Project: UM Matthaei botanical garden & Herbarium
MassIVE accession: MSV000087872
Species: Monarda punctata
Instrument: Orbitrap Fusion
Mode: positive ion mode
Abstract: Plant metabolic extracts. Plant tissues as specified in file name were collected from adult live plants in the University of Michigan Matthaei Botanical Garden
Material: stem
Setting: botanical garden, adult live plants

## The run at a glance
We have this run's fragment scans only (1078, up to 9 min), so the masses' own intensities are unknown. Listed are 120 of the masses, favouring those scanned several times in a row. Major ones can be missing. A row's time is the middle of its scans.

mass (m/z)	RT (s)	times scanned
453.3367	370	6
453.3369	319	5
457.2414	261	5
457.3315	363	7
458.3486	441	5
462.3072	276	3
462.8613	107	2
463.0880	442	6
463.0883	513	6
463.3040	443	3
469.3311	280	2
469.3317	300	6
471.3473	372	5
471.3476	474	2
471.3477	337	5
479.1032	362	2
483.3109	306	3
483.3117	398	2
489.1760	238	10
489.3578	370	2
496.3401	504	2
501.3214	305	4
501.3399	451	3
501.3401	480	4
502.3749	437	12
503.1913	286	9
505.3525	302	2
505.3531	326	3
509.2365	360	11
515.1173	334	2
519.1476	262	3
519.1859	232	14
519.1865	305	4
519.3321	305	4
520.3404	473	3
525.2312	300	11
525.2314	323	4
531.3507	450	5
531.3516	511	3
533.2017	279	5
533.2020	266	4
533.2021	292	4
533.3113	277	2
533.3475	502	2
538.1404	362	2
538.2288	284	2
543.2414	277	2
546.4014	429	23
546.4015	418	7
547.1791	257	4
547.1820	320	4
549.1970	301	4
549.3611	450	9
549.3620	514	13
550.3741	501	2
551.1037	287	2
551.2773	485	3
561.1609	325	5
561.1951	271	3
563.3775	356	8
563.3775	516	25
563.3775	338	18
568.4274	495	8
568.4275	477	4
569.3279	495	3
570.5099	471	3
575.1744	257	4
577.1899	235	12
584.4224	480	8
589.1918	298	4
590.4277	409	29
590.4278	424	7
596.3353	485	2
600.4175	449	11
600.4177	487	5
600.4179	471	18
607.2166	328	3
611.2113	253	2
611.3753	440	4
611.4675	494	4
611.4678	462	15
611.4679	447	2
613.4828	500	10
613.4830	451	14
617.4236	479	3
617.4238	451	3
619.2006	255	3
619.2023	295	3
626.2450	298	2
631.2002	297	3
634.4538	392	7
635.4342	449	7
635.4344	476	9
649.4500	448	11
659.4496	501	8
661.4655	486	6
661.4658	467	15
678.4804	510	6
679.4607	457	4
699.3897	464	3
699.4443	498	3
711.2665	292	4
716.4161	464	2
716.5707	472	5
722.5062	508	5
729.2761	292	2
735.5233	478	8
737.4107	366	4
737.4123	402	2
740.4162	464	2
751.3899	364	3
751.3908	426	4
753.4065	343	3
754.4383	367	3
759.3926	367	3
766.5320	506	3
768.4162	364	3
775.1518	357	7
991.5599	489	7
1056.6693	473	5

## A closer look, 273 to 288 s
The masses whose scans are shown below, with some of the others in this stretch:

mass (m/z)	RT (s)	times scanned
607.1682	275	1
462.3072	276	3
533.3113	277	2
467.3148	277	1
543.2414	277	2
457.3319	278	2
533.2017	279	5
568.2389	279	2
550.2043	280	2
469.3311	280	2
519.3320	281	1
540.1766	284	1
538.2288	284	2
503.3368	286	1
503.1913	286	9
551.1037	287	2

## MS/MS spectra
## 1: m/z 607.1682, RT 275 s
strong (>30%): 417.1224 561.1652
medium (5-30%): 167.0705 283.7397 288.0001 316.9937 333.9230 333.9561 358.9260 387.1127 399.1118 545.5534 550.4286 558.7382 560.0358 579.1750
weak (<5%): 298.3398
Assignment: Tentative composition C28H31O15+. A better scan would help confirm this.

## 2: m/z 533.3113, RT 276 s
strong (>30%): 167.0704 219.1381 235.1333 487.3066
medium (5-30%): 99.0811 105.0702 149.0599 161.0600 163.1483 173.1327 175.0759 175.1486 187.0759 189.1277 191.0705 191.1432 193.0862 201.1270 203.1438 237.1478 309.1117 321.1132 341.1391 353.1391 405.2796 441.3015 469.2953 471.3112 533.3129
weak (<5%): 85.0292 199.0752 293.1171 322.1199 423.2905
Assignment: The ion is C30H45O8+.

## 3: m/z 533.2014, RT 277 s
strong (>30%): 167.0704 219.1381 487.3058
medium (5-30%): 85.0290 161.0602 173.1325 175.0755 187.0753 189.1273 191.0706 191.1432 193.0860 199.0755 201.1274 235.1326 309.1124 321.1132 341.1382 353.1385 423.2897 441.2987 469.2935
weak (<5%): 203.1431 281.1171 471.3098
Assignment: The ion is C27H33O11+. A better scan would help confirm this.

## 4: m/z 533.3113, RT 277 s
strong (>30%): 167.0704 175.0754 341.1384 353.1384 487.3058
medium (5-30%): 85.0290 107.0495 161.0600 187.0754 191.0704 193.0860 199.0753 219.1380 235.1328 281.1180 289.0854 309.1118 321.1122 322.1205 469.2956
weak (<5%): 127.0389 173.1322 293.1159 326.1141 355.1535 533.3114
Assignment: Likely formula C30H44O8 ([M+H]+, ion C30H45O8+).

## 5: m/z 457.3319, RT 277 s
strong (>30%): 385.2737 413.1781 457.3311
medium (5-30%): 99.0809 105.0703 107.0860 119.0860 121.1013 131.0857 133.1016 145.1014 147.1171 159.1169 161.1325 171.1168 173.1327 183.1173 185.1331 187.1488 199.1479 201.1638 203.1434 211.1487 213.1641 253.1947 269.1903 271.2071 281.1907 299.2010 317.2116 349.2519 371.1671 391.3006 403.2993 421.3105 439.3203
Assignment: The ion is C29H45O4+.

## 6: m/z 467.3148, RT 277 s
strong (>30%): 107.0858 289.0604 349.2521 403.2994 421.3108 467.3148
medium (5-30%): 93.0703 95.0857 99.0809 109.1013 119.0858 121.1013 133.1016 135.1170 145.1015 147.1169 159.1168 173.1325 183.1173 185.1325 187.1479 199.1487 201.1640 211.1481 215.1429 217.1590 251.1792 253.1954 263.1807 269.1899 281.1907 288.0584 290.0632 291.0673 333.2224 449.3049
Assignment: The ion is C30H43O4+.

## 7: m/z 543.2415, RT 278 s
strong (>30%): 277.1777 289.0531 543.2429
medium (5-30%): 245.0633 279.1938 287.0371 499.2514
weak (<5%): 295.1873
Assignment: Likely formula C24H40O12 ([M+Na]+, ion C24H40NaO12+).

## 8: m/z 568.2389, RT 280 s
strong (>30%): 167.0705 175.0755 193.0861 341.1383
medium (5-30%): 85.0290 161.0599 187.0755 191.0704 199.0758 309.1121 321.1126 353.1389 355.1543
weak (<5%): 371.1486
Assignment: Tentatively COc1cc(C2Oc3c(OC)cc(C=CCO)cc3C2COC2OC(CO)C(O)C(O)C2O)cc(OC)c1O or a related isomer (C27H34O12, [M+NH4]+). Class: 2-arylbenzofuran flavonoids.

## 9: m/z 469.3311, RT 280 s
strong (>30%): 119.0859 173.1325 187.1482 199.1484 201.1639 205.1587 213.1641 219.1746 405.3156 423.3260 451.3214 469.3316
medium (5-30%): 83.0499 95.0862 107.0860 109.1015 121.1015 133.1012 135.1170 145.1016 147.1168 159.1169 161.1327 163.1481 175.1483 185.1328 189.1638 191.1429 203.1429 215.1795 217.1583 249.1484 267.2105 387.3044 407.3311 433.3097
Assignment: Level 3: related to the [M+H]+ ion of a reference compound, C=C(C)C1CCC2(C(=O)O)CCC3(C)C(CCC4C5(C)CCC(=O)C(C)(C)C5C(O)CC43C)C12, with -H2 (-2.0157 Da). That gives C30H44O4 ([M+H]+). Most simply two fewer hydrogens (one more ring or double bond), position undetermined. Treat the relationship as a lead only.

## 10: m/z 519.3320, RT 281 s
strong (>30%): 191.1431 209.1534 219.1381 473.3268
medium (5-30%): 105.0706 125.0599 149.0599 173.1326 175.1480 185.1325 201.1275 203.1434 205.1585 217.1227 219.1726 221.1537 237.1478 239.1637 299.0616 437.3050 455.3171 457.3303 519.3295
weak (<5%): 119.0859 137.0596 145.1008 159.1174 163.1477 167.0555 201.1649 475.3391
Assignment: Tentatively CC1(C)CCC2(C(=O)O)CCC3(C)C(=CCC4C5(C)CC(O)C(O)C(C)(C(=O)O)C5CCC43C)C2C1O or a related isomer (C30H46O7, [M+H]+).

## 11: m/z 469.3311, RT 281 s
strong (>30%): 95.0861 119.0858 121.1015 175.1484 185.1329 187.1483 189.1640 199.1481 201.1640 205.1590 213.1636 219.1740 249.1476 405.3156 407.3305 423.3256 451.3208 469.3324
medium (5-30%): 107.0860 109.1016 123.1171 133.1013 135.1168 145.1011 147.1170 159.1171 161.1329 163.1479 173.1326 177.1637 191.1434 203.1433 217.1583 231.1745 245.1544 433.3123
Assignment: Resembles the [M+H]+ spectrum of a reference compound (C=C(C)C1CCC2(C(=O)O)CCC3(C)C(CCC4C5(C)CCC(=O)C(C)(C)C5C(O)CC43C)C12, m/z 471.3469); the precursor differs by -H2. So [M+H]+ of C30H44O4. The link is tentative.

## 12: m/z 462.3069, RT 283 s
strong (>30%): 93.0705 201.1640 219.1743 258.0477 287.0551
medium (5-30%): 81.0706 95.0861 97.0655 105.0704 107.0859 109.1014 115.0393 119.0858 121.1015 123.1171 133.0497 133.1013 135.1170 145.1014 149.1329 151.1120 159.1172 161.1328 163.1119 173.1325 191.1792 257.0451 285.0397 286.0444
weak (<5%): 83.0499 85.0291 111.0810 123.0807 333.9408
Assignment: Likely formula C23H40O8 ([M+NH4]+, ion C23H44NO8+). A better scan would help confirm this.

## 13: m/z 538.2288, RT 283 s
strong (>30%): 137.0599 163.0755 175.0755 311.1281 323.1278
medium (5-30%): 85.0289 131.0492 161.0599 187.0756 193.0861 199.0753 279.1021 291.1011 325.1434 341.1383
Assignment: Tentatively COc1cc(C2Oc3c(OC)cc(C=CCO)cc3C2COC2OC(CO)C(O)C(O)C2O)ccc1O or a related isomer (C26H32O11, [M+NH4]+). Class: 2-arylbenzofuran flavonoids.

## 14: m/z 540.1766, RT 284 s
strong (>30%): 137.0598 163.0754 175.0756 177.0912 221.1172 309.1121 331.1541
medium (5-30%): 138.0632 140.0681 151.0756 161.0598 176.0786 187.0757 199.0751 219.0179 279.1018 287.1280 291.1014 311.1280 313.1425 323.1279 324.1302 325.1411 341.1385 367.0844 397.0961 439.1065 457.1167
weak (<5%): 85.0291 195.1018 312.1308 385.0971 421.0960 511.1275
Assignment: Ranked ion formulas (unconfirmed): C30H26N3O7+ 0.18. Low-mass fragments fit 151.0756 C9H11O2+.

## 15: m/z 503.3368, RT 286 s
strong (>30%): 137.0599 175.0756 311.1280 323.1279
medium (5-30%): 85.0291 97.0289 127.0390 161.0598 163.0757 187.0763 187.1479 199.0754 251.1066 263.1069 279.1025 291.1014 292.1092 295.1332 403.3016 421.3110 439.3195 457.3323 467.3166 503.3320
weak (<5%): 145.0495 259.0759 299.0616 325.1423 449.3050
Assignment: Tentative composition C30H47O6+.

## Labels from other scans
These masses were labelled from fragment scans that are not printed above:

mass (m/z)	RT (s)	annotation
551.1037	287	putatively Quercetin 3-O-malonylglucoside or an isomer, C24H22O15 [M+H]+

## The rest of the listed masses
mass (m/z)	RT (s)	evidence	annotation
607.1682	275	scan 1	tentatively C28H31O15+
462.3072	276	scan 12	probably C23H40O8 [M+NH4]+
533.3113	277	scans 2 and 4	probably C30H44O8 [M+H]+
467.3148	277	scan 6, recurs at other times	C30H43O4+ (perhaps background, or a peak's tail)
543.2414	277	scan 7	probably C24H40O12 [M+Na]+
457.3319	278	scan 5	C29H45O4+
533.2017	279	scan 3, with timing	probably [M+H-H2O]+ of the molecule that gives 568.2389 (C27H34O12)
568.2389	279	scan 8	tentatively COc1cc(C2Oc3c(OC)cc(C=CCO)cc3C2COC2OC(CO)C(O)C(O)C2O)cc(OC)c1O or an isomer, C27H34O12 [M+NH4]+
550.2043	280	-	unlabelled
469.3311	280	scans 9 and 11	probably C30H44O4 [M+H]+
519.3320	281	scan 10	tentatively CC1(C)CCC2(C(=O)O)CCC3(C)C(=CCC4C5(C)CC(O)C(O)C(C)(C(=O)O)C5CCC43C)C2C1O or an isomer, C30H46O7 [M+H]+
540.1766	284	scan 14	unlabelled
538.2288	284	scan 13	tentatively COc1cc(C2Oc3c(OC)cc(C=CCO)cc3C2COC2OC(CO)C(O)C(O)C2O)ccc1O or an isomer, C26H32O11 [M+NH4]+
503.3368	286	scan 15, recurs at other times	tentatively C30H47O6+ (perhaps background, or a peak's tail)
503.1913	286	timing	probably [M+H-H2O]+ of the molecule that gives 538.2288 (C26H32O11)

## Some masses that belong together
- At 279 s, 2 masses probably come from one molecule, tentatively COc1cc(C2Oc3c(OC)cc(C=CCO)cc3C2COC2OC(CO)C(O)C(O)C2O)cc(OC)c1O or an isomer (C27H34O12): 568.2389 [M+NH4]+ and 533.2017 [M+H-H2O]+.
- At 284 s, 2 masses probably come from one molecule, tentatively COc1cc(C2Oc3c(OC)cc(C=CCO)cc3C2COC2OC(CO)C(O)C(O)C2O)ccc1O or an isomer (C26H32O11): 538.2288 [M+NH4]+ and 503.1913 [M+H-H2O]+.